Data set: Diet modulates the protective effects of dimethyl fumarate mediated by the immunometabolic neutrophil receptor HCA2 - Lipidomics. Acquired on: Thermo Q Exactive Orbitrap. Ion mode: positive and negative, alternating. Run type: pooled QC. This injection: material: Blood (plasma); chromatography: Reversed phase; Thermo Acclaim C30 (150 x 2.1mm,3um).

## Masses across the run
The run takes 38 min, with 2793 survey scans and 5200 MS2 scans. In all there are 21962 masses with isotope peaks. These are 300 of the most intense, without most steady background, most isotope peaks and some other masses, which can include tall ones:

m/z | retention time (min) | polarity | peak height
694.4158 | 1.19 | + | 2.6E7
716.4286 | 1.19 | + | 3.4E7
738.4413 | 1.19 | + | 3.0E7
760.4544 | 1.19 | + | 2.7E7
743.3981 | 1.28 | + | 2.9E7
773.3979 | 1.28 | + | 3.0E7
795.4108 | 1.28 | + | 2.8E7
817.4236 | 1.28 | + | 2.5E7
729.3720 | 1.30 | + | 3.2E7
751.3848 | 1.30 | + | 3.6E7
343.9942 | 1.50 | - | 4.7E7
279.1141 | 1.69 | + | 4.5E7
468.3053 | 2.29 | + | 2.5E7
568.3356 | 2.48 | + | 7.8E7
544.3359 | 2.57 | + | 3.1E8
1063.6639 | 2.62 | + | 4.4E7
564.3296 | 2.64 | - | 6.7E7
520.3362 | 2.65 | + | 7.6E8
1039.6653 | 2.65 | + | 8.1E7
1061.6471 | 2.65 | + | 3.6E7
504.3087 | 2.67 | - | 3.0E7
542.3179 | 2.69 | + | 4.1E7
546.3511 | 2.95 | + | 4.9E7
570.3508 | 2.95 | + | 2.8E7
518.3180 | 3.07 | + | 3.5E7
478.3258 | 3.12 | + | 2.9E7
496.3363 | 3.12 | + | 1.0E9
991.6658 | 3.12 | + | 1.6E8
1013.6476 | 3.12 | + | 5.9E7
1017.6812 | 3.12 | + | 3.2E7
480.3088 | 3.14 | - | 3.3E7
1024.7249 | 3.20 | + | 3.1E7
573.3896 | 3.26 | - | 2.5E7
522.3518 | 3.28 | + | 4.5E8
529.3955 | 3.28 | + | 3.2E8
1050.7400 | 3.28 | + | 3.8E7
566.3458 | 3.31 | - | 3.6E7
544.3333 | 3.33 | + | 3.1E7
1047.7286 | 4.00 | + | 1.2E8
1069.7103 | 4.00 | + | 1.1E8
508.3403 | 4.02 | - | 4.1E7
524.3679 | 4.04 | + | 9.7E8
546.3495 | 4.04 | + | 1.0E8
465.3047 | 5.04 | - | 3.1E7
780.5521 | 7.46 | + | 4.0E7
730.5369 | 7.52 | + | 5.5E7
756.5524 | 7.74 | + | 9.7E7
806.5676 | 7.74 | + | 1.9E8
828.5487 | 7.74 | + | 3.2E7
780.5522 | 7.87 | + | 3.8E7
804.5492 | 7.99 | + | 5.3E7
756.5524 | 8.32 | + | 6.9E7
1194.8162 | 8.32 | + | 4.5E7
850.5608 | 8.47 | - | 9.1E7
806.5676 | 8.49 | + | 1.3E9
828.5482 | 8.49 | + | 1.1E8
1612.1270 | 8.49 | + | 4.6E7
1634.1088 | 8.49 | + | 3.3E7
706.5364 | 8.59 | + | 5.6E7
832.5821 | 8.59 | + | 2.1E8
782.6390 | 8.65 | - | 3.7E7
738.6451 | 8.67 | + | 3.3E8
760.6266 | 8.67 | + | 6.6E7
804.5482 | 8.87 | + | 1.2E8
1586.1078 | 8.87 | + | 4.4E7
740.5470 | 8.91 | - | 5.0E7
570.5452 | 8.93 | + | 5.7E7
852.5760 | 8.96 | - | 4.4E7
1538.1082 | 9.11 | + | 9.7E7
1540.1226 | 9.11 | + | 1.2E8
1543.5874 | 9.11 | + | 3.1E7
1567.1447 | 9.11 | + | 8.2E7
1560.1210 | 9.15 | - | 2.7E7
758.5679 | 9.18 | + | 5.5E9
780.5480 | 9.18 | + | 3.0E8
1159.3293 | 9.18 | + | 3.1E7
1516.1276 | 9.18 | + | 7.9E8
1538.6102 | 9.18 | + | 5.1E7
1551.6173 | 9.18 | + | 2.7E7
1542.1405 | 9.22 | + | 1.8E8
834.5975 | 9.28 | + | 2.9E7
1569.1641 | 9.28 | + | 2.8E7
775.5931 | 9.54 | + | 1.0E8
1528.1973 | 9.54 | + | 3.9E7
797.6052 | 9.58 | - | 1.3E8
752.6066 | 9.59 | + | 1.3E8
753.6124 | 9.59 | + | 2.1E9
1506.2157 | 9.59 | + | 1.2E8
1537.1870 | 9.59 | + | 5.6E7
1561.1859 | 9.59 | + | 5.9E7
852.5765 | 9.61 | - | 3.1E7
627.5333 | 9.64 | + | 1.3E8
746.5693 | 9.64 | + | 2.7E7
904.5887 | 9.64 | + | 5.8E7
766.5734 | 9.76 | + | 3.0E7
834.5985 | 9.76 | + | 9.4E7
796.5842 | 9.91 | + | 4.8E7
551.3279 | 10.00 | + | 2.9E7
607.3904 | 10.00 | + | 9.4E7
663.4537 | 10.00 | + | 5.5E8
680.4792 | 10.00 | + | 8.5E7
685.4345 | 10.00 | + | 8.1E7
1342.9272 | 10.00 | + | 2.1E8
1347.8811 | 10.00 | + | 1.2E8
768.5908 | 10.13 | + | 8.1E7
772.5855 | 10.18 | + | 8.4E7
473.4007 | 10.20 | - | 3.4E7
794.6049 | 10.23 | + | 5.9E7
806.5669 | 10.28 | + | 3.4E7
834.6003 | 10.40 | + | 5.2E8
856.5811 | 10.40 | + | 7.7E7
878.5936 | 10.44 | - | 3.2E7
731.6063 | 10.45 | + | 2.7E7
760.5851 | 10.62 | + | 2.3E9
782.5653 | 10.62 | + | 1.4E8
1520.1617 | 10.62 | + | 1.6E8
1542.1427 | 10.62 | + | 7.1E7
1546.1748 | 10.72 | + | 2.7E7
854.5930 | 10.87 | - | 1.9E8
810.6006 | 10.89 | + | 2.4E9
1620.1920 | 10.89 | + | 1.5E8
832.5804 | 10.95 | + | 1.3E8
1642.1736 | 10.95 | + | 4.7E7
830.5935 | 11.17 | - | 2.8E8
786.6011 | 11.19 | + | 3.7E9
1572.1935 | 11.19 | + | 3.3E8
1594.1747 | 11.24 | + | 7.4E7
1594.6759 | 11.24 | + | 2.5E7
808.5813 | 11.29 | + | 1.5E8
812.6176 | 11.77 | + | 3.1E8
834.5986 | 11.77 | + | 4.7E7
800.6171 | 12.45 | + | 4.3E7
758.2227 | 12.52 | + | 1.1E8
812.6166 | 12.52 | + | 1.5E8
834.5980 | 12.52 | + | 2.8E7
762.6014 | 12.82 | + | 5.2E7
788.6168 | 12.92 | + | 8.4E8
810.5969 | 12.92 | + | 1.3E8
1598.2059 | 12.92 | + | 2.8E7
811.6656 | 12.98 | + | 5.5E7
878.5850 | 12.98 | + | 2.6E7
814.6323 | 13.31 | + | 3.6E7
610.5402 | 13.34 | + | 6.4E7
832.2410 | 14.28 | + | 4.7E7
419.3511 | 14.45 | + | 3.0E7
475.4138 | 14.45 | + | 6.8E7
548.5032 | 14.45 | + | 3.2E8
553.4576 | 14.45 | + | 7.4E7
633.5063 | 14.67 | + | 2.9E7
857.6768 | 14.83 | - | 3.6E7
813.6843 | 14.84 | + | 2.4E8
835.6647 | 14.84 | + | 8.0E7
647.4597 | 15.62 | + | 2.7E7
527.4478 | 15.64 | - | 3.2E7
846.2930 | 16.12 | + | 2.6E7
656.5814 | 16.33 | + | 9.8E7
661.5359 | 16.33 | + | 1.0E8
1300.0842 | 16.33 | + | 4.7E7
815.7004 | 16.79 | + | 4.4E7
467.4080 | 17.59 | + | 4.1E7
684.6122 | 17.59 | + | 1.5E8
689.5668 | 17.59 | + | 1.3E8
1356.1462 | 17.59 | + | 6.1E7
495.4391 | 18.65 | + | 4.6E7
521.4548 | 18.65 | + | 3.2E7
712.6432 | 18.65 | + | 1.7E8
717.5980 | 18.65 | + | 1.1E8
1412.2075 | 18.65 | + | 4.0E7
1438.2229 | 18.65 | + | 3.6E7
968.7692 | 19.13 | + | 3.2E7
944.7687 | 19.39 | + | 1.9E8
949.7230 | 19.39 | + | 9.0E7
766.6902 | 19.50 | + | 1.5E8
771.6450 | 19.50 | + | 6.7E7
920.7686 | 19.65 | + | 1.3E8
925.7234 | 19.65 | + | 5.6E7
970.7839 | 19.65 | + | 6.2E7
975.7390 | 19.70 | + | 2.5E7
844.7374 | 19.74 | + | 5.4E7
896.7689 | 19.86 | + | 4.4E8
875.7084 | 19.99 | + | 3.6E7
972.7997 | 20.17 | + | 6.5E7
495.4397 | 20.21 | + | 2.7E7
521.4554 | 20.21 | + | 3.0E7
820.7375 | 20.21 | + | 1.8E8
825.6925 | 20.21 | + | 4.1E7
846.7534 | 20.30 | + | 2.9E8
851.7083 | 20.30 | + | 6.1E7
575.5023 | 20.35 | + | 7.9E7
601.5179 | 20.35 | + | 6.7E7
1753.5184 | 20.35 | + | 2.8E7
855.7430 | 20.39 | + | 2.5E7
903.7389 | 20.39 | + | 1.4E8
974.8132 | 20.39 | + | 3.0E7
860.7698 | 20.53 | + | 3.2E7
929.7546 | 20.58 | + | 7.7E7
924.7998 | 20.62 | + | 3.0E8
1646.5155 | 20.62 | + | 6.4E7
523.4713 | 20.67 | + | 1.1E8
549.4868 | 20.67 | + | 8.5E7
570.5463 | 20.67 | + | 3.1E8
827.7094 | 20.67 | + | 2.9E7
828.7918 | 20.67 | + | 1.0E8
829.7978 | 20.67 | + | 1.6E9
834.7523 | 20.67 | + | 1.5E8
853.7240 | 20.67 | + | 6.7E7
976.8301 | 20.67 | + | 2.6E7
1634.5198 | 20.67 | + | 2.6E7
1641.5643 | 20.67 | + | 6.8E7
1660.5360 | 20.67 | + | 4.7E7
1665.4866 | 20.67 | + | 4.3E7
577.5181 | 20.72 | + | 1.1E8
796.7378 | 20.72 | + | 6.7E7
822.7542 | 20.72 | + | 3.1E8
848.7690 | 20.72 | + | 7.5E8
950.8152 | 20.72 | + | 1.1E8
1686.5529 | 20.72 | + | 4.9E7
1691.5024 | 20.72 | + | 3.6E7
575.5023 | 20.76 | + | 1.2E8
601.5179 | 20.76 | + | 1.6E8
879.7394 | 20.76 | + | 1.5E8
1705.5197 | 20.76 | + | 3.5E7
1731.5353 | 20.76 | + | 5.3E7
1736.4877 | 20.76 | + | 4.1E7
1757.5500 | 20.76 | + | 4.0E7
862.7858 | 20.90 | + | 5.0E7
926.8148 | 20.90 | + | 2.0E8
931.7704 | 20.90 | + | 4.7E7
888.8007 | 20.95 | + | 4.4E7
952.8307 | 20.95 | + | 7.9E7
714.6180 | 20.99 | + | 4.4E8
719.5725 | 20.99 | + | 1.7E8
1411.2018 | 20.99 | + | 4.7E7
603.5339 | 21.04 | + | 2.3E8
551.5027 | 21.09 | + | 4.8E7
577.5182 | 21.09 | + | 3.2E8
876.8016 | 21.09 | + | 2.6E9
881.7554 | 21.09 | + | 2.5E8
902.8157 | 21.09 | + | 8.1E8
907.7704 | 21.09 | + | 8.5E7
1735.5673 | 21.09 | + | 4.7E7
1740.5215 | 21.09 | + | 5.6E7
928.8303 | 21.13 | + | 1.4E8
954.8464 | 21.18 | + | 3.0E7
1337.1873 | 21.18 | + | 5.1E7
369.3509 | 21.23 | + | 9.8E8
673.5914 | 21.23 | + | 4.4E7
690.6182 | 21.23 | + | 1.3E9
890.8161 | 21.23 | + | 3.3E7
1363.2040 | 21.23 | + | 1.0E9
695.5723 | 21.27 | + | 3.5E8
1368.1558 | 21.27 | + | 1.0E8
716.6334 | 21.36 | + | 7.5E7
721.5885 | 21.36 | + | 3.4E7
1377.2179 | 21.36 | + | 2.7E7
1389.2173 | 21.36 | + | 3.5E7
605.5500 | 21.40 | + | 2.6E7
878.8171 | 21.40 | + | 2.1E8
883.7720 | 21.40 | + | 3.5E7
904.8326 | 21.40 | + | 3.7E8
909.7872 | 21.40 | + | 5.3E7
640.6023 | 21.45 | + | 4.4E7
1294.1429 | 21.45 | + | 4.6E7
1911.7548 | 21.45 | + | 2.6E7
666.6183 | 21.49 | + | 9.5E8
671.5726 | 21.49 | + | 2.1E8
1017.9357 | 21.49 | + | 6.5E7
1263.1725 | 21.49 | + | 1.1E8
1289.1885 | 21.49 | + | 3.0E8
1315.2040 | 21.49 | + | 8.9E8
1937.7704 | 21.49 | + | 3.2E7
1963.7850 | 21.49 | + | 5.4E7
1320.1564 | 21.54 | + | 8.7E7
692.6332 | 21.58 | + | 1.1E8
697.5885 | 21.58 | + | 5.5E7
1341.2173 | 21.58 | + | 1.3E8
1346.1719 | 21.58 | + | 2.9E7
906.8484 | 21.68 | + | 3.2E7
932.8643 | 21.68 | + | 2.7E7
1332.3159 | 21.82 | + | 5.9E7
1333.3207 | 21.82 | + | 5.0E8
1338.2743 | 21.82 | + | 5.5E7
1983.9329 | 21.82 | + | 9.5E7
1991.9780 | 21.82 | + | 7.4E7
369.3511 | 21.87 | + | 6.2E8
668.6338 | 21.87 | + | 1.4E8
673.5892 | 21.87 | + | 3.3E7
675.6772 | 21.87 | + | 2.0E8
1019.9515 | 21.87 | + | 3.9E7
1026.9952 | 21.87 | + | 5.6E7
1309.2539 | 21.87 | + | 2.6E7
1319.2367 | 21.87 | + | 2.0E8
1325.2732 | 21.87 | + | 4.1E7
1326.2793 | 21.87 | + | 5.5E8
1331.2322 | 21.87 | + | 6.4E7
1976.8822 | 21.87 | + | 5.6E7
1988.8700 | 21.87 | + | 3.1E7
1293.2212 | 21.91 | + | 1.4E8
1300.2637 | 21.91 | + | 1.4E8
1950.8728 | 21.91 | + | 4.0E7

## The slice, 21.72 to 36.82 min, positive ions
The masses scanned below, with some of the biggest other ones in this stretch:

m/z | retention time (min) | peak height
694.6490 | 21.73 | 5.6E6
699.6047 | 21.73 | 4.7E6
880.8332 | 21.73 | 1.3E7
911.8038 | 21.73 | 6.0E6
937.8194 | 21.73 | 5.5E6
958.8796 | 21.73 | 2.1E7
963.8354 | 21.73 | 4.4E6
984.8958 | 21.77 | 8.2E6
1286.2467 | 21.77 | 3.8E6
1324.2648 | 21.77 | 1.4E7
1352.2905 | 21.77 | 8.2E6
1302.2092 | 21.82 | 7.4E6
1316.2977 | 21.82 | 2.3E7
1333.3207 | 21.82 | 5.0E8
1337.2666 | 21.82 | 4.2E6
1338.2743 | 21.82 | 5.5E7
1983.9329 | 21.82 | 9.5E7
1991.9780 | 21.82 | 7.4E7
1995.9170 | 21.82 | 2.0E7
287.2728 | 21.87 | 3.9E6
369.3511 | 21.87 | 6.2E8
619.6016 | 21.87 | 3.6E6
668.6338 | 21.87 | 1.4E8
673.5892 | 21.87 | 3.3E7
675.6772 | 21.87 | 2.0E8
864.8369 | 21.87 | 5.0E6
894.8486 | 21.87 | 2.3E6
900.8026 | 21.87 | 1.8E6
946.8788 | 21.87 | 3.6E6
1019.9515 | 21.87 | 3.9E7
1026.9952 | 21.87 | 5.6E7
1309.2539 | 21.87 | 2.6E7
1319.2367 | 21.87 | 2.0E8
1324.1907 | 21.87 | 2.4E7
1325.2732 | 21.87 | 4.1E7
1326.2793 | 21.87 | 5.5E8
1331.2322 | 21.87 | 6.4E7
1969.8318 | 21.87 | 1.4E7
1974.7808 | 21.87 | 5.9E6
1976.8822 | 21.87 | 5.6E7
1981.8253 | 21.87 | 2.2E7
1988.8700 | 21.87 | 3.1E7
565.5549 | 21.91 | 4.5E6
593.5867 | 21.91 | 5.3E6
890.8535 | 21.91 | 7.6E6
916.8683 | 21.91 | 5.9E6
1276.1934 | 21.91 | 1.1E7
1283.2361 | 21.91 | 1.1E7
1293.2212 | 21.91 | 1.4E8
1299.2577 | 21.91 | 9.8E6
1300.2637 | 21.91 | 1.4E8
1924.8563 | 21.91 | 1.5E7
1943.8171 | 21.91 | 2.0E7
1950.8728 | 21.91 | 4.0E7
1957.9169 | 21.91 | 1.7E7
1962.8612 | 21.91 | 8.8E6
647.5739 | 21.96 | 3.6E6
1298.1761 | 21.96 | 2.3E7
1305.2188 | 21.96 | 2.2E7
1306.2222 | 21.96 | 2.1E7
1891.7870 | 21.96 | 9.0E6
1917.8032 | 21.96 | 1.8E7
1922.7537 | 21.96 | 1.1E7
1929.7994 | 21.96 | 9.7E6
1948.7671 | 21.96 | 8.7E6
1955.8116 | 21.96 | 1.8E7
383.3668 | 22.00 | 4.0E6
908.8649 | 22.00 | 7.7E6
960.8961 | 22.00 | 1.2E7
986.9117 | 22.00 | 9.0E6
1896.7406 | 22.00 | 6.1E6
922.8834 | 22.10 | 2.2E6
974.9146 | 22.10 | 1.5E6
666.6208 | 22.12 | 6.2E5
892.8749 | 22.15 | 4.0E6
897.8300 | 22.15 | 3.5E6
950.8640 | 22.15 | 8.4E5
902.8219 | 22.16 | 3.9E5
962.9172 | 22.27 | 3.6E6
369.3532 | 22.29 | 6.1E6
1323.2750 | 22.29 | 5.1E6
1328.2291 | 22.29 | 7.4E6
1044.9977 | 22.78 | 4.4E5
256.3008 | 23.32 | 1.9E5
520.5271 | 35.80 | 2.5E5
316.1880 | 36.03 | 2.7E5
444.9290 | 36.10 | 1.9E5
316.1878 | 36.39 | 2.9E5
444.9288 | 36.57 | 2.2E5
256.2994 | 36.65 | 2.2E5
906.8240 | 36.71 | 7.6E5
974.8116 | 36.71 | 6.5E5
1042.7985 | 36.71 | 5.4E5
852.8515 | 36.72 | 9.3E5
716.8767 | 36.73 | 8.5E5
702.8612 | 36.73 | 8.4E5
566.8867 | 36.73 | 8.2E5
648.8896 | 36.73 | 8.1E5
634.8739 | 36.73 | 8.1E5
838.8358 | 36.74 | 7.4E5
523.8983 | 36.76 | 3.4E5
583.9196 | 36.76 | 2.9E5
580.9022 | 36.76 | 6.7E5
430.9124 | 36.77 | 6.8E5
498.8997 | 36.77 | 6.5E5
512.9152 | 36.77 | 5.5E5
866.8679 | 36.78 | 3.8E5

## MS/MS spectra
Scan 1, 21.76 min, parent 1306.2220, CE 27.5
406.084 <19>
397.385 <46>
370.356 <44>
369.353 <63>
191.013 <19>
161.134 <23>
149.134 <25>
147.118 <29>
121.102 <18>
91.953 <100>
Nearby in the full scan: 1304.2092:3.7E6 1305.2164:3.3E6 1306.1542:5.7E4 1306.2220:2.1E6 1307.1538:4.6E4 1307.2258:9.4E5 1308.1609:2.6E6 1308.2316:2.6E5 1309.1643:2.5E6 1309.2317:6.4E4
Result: No confident match or formula.

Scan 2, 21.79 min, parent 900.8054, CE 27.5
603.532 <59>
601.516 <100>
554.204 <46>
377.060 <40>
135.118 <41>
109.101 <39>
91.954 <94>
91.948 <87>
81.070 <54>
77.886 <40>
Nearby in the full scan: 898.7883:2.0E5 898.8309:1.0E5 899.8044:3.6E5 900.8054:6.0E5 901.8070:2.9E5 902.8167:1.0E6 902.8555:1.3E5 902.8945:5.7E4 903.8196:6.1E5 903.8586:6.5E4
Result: Lipid: TG 54:4 (C57H102O6, [M+NH4]+).
Fragment ions:
  135.118 C10H15+
  109.101 C8H13+
  81.070 C6H9+

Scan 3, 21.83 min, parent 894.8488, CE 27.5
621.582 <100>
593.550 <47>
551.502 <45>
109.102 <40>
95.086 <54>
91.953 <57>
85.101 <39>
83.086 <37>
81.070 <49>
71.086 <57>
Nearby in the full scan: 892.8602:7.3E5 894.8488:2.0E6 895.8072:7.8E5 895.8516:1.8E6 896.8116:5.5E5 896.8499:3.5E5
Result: [M+NH4]+ of TG 53:0, C56H108O6 (rule-based lipid annotation). Sum composition; the individual chains are not resolved.
Fragment ions:
  621.582 C40H77O4+
  593.550 C38H73O4+
  551.502 C35H67O4+
  109.102 C8H13+
  95.086 C7H11+
  85.101 C6H13+
  83.086 C6H11+
  81.070 C6H9+
  71.086 C5H11+

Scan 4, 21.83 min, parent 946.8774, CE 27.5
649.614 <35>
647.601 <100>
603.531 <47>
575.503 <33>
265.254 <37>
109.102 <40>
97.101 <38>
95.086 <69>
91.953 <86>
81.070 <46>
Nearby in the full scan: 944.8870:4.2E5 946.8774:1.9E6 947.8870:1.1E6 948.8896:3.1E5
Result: Lipid: TG 57:2 (C60H112O6, [M+NH4]+).
Fragment ions:
  649.614 C42H81O4+
  647.601 C42H79O4+
  575.503 C37H67O4+
  265.254 C18H33O+
  109.102 C8H13+
  97.101 C7H13+
  95.086 C7H11+
  81.070 C6H9+

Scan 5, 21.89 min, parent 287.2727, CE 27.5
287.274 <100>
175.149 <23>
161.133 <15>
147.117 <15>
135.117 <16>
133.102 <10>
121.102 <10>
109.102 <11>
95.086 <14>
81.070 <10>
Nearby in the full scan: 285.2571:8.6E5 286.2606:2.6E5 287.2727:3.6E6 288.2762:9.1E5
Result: The ion is C21H35+. Confidence 0.99.
Fragment ions:
  287.274 precursor
  175.149 C13H19+
  161.133 C12H17+
  147.117 C11H15+
  135.117 C10H15+
  133.102 C10H13+
  121.102 C9H13+
  109.102 C8H13+
  95.086 C7H11+
  81.070 C6H9+

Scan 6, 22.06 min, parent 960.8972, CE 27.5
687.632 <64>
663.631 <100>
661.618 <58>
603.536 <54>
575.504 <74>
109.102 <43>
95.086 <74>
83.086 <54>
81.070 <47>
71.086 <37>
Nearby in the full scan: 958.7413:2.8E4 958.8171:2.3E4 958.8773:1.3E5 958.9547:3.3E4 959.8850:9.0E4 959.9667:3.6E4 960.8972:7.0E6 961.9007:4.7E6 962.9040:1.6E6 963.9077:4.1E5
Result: triacylglycerol; TG 58:2; C61H114O6; [M+NH4]+.
Fragment ions:
  687.632 C45H83O4+
  663.631 C43H83O4+
  661.618 C43H81O4+
  603.536 C39H71O4+
  575.504 C37H67O4+
  109.102 C8H13+
  95.086 C7H11+
  83.086 C6H11+
  81.070 C6H9+
  71.086 C5H11+

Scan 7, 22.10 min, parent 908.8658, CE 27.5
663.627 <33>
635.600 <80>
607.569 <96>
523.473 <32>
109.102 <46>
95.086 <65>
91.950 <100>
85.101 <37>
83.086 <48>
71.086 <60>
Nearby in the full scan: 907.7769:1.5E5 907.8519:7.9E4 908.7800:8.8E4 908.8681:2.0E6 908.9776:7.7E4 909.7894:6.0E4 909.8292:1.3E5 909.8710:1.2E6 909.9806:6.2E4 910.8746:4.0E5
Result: Lipid: TG 54:0 (C57H110O6, [M+NH4]+).
Fragment ions:
  663.627 C43H83O4+
  635.600 C41H79O4+
  607.569 C39H75O4+
  523.473 C33H63O4+
  109.102 C8H13+
  95.086 C7H11+
  85.101 C6H13+
  83.086 C6H11+
  71.086 C5H11+

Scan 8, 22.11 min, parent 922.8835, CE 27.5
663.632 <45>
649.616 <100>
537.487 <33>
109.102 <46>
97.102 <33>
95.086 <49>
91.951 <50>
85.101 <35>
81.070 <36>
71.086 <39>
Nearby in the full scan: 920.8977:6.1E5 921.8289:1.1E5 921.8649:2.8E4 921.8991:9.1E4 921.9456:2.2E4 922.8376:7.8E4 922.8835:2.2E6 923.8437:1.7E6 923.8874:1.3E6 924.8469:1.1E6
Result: triacylglycerol; TG 55:0; C58H112O6; [M+NH4]+.
Fragment ions:
  663.632 C43H83O4+
  649.616 C42H81O4+
  537.487 C34H65O4+
  109.102 C8H13+
  97.102 C7H13+
  95.086 C7H11+
  85.101 C6H13+
  81.070 C6H9+
  71.086 C5H11+

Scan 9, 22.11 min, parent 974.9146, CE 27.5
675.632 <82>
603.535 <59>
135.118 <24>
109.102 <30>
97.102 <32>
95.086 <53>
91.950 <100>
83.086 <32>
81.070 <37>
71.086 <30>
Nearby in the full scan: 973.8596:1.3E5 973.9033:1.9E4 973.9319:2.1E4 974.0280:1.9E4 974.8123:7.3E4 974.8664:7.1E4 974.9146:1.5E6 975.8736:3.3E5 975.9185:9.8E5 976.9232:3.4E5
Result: [M+NH4]+ of TG 59:2, C62H116O6 (rule-based lipid annotation). Sum composition; the individual chains are not resolved.
Fragment ions:
  675.632 C44H83O4+
  603.535 C39H71O4+
  135.118 C10H15+
  109.102 C8H13+
  97.102 C7H13+
  95.086 C7H11+
  83.086 C6H11+
  81.070 C6H9+
  71.086 C5H11+

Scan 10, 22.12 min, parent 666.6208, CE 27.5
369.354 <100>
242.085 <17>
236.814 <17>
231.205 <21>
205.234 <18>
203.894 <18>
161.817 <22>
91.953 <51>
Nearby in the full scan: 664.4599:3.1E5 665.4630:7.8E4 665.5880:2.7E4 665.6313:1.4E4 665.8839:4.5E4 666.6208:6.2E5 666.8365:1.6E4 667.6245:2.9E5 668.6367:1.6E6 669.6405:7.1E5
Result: Lipid: CE 18:2 (C45H76O2, [M+NH4]+). The chain is known only by its carbons and double bonds.
Fragment ions:
  369.354 C27H45+

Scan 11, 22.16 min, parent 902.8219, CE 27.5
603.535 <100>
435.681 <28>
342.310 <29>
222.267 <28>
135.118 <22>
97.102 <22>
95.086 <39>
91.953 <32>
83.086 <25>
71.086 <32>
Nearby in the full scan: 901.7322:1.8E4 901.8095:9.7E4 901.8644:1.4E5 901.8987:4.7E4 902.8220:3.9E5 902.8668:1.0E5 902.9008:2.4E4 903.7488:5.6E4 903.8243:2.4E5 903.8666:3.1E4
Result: C57H108NO6+; most likely C57H104O6 as [M+NH4]+. No structure assigned. Confidence 0.93.
Fragment ions:
  603.535 C39H71O4+
  97.102 C7H13+
  95.086 C7H11+
  83.086 C6H11+
  71.086 C5H11+

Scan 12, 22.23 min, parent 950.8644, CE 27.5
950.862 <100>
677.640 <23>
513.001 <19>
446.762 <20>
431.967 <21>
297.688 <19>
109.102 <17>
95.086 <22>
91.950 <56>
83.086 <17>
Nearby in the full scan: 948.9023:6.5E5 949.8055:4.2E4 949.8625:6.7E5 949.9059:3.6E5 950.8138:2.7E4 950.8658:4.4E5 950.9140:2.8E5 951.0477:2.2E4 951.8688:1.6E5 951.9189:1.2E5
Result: Not annotated.

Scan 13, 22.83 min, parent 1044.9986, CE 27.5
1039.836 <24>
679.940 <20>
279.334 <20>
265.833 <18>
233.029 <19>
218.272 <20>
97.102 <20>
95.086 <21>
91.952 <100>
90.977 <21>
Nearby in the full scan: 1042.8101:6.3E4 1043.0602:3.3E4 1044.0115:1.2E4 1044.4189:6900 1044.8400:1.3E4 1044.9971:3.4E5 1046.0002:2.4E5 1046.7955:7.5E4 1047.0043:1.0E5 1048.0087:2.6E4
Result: Not annotated.

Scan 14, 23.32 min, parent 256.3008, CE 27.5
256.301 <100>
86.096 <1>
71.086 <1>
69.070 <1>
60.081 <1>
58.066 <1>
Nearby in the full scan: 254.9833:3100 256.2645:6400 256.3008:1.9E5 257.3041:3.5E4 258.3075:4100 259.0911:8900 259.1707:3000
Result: The ion is C17H38N+. Confidence 1.00.
Fragment ions:
  256.301 precursor
  86.096 C5H12N+
  71.086 C5H11+
  69.070 C5H9+
  60.081 C3H10N+
  58.066 C3H8N+

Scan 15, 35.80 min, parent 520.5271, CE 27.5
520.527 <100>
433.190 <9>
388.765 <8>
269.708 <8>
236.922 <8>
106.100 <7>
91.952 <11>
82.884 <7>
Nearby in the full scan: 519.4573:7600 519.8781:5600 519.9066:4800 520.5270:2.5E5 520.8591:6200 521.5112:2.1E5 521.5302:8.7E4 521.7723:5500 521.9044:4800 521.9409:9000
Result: Likely inorganic or metal-containing ion. Confidence 0.65.

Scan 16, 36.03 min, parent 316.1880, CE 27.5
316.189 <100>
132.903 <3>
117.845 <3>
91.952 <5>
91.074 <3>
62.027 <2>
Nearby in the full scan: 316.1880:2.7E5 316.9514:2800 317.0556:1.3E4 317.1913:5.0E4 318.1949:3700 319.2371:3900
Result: Ion formula probably C17H27NNaO3+. This scan alone may not settle the call.

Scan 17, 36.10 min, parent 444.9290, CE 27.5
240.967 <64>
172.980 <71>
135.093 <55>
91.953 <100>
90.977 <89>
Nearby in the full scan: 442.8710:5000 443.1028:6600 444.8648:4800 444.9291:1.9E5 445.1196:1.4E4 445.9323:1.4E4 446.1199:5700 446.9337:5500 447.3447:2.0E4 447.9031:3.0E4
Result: Likely inorganic or metal-containing ion. Confidence 0.80.

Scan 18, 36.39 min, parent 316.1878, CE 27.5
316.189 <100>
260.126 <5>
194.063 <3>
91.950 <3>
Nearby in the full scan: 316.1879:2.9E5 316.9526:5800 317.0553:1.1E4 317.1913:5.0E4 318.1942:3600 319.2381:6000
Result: Ion formula probably C17H27NNaO3+.

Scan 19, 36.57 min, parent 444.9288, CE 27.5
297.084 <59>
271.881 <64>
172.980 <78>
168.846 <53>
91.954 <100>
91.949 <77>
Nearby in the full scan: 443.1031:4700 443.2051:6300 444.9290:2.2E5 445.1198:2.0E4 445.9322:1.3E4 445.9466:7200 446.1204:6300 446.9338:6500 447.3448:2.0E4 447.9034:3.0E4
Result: Likely inorganic or metal-containing ion. Confidence 0.65.

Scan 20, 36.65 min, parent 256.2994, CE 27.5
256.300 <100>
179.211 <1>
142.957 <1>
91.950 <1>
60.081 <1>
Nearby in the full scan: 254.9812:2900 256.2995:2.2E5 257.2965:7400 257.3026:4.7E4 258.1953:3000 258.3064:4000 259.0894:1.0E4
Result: The ion is C17H38N+.

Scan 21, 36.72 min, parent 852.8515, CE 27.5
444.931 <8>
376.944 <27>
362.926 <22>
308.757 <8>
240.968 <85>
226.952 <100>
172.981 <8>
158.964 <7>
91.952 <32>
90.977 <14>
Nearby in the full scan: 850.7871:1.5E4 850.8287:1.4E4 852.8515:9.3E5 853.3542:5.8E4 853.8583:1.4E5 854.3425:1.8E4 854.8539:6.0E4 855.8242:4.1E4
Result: Probably not a sample metabolite as such: salt cluster ion, C13H14O24Na13+. Confidence 0.80.

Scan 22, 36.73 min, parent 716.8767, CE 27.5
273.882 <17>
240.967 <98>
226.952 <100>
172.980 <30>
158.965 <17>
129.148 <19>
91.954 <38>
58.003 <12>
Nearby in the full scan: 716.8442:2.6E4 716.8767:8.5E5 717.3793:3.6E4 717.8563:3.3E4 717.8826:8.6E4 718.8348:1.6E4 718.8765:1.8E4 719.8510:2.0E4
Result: Probably not a sample metabolite as such: salt cluster ion, C11H12O20Na11+. Confidence 0.66.

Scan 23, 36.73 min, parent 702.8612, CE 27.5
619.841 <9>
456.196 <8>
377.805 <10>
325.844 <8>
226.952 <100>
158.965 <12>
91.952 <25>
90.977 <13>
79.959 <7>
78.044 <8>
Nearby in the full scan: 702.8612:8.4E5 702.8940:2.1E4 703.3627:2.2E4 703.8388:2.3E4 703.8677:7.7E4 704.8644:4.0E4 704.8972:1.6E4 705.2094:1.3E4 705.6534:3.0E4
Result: Likely salt cluster ion. Confidence 0.78.

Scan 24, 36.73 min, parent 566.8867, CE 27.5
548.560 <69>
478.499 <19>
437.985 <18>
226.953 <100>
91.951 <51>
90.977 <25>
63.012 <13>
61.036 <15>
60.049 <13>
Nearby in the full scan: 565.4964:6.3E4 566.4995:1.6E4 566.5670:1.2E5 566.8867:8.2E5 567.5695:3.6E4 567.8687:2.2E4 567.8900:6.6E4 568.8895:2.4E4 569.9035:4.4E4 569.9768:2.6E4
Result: Likely salt cluster ion. Confidence 0.80.

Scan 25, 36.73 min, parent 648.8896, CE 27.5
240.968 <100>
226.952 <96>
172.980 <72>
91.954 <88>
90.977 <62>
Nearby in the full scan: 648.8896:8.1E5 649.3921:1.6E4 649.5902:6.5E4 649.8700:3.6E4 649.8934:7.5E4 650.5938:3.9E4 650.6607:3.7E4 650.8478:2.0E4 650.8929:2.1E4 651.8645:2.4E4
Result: Likely inorganic or metal-containing ion. Confidence 0.80.

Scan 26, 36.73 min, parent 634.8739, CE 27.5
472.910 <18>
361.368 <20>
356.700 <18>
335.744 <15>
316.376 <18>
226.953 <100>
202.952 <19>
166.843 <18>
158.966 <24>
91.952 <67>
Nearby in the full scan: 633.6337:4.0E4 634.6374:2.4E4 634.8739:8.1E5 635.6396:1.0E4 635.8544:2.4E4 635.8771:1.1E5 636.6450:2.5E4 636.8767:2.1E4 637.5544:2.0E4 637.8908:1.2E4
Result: Likely salt cluster ion. Confidence 0.65.

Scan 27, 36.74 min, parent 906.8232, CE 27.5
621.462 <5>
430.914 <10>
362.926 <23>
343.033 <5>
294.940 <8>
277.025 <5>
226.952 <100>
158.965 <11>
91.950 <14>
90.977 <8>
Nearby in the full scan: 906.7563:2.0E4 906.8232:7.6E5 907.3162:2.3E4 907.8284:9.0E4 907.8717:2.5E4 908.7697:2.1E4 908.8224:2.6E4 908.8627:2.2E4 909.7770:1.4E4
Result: Likely salt cluster ion. Confidence 0.90.

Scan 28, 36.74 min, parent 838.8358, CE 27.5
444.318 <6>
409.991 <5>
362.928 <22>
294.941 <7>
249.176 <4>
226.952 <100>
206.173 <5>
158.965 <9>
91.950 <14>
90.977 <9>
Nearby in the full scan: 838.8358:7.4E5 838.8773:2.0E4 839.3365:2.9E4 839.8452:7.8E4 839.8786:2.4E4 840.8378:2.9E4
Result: Likely salt cluster ion. This scan alone may not settle the call. Confidence 0.74.

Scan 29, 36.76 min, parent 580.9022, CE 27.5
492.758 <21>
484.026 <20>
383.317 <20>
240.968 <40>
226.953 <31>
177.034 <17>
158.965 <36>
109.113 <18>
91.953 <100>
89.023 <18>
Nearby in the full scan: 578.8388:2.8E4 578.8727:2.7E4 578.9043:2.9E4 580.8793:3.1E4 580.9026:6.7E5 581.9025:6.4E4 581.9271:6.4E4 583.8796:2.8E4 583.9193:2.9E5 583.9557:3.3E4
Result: Likely inorganic or metal-containing ion. This scan alone may not settle the call. Confidence 0.78.

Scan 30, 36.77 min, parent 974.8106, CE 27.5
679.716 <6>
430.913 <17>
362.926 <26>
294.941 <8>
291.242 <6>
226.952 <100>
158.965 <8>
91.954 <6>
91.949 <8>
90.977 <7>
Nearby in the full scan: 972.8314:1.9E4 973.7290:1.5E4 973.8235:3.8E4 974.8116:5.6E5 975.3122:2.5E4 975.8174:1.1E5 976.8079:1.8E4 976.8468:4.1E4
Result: Likely salt cluster ion. Confidence 0.88.

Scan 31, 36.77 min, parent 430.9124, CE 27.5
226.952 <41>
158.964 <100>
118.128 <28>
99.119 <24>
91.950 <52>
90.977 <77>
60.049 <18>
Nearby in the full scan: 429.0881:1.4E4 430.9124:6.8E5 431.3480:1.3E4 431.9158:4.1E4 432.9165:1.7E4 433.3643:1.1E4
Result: Likely salt cluster ion. Confidence 0.84.

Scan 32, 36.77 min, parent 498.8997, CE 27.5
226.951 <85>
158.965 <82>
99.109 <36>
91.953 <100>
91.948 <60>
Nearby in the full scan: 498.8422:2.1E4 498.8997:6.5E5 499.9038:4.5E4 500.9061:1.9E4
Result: Likely salt cluster ion. Confidence 0.80.

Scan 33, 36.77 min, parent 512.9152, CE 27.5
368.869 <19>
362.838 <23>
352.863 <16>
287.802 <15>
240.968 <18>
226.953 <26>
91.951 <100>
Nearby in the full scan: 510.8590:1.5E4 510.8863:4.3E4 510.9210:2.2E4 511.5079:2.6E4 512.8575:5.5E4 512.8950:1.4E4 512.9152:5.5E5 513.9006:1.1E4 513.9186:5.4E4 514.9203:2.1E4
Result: Likely inorganic or metal-containing ion. Confidence 0.65.

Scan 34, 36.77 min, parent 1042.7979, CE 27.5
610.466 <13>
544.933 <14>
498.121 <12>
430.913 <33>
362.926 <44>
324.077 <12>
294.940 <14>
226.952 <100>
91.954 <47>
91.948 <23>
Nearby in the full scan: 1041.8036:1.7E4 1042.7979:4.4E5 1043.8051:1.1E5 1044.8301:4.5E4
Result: Likely salt cluster ion. Confidence 0.56.

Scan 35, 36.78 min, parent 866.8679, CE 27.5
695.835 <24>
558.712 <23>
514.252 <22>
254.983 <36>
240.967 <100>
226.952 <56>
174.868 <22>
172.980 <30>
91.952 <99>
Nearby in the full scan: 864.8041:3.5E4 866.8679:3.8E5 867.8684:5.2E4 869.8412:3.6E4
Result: Probably not a sample metabolite as such: salt cluster ion, C14H16O24Na13+. Confidence 0.60.

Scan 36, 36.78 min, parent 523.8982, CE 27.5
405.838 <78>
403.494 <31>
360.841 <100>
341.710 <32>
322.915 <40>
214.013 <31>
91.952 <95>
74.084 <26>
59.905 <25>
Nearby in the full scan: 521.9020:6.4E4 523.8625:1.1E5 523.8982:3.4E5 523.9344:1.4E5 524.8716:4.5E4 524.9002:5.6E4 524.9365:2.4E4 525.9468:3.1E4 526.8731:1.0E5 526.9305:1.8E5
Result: Likely inorganic or metal-containing ion. Confidence 0.65.

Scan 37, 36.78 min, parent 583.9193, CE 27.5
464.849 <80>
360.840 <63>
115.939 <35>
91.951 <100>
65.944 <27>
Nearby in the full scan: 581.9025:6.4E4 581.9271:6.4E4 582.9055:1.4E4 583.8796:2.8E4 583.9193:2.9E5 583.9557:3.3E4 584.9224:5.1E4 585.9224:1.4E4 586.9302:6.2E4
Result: Likely inorganic or metal-containing ion. Confidence 0.65.

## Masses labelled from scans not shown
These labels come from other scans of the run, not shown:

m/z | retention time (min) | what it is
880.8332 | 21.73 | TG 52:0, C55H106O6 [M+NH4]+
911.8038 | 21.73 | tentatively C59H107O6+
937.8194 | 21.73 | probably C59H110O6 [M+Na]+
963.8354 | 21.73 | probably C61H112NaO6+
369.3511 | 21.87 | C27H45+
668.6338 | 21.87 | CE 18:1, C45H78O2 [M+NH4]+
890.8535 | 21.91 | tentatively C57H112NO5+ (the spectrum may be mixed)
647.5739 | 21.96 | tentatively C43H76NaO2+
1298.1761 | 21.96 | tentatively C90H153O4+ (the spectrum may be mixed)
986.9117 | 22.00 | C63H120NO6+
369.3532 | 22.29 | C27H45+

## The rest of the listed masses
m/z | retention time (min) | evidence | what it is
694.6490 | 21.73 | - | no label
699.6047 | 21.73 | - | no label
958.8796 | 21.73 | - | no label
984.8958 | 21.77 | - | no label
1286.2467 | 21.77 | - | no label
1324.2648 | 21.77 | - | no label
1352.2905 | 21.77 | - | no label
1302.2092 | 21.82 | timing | probably [2M+H]+ of the molecule that gives 668.6338 (CE 18:1)
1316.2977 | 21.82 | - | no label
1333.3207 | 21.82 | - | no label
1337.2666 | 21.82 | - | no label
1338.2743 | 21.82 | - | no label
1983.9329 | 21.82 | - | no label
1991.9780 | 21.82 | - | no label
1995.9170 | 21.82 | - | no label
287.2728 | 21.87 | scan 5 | C21H35+
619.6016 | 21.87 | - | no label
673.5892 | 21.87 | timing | probably [M+Na]+ of the molecule that gives 668.6338 (CE 18:1)
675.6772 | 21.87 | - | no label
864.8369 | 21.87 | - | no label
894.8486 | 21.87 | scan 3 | TG 53:0, C56H108O6 [M+NH4]+
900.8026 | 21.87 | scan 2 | TG 54:4, C57H102O6 [M+NH4]+
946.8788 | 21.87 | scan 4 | TG 57:2, C60H112O6 [M+NH4]+
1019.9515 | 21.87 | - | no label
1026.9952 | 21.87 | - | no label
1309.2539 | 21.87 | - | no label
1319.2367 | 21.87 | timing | probably [2M+NH4]+ of the molecule that gives 668.6338 (CE 18:1)
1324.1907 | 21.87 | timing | probably [2M+Na]+ of the molecule that gives 668.6338 (CE 18:1)
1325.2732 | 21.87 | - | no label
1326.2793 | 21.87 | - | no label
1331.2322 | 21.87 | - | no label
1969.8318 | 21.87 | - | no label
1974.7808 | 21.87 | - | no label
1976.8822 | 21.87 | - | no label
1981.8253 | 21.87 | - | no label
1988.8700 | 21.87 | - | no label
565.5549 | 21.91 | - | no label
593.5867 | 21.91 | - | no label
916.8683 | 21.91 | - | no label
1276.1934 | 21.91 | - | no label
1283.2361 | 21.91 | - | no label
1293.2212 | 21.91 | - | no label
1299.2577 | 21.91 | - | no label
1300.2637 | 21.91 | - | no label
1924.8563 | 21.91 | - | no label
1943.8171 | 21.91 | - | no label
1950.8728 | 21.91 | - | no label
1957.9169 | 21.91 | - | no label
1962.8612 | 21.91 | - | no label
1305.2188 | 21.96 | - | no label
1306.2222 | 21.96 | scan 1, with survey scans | probably an isotope peak of 1305.2188
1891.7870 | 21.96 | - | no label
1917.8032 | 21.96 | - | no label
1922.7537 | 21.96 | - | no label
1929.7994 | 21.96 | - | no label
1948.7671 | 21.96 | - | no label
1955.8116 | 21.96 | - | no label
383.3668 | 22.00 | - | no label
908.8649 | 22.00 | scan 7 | TG 54:0, C57H110O6 [M+NH4]+
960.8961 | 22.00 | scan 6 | TG 58:2, C61H114O6 [M+NH4]+
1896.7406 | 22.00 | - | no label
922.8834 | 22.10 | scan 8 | TG 55:0, C58H112O6 [M+NH4]+
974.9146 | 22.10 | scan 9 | TG 59:2, C62H116O6 [M+NH4]+
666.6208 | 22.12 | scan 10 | CE 18:2, C45H76O2 [M+NH4]+
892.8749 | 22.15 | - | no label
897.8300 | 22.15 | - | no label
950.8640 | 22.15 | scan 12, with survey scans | probably an isotope peak of 949.8606
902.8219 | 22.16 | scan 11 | probably C57H104O6 [M+NH4]+
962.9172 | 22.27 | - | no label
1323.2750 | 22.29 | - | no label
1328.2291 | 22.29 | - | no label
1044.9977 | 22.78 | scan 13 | no label
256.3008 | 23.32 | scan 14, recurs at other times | C17H38N+ (perhaps background, or a peak's tail)
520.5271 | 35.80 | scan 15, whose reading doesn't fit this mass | no label
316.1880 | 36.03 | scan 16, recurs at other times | tentatively C17H27NNaO3+ (perhaps background, or a peak's tail)
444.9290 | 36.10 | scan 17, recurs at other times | probably an inorganic or metal-containing ion (perhaps background, or a peak's tail)
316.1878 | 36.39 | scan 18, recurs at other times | tentatively C17H27NNaO3+ (perhaps background, or a peak's tail)
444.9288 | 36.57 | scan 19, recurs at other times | probably an inorganic or metal-containing ion (perhaps background, or a peak's tail)
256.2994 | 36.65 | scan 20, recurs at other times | probably C17H38N+ (perhaps background, or a peak's tail)
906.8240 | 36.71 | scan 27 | probably a salt cluster ion
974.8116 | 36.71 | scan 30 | probably a salt cluster ion
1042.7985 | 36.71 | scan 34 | probably a salt cluster ion
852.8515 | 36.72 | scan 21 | probably a salt cluster ion
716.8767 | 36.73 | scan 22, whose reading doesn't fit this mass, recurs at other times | no label (perhaps background, or a peak's tail)
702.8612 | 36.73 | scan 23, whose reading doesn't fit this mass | no label
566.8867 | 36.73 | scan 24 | probably a salt cluster ion
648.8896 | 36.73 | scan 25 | probably an inorganic or metal-containing ion
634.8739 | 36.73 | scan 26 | probably a salt cluster ion
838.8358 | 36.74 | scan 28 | probably a salt cluster ion
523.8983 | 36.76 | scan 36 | probably an inorganic or metal-containing ion
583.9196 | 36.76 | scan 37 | probably an inorganic or metal-containing ion
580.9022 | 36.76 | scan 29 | probably an inorganic or metal-containing ion
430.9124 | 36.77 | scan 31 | probably a salt cluster ion
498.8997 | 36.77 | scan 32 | probably a salt cluster ion
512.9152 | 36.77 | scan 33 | probably an inorganic or metal-containing ion
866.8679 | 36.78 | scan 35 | probably a salt cluster ion

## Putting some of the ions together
- At 21.87 min, 5 masses probably come from one molecule, CE 18:1 (C45H78O2): 668.6338 [M+NH4]+, 673.5892 [M+Na]+, 1302.2092 [2M+H]+, 1324.1907 [2M+Na]+ and 1319.2367 [2M+NH4]+.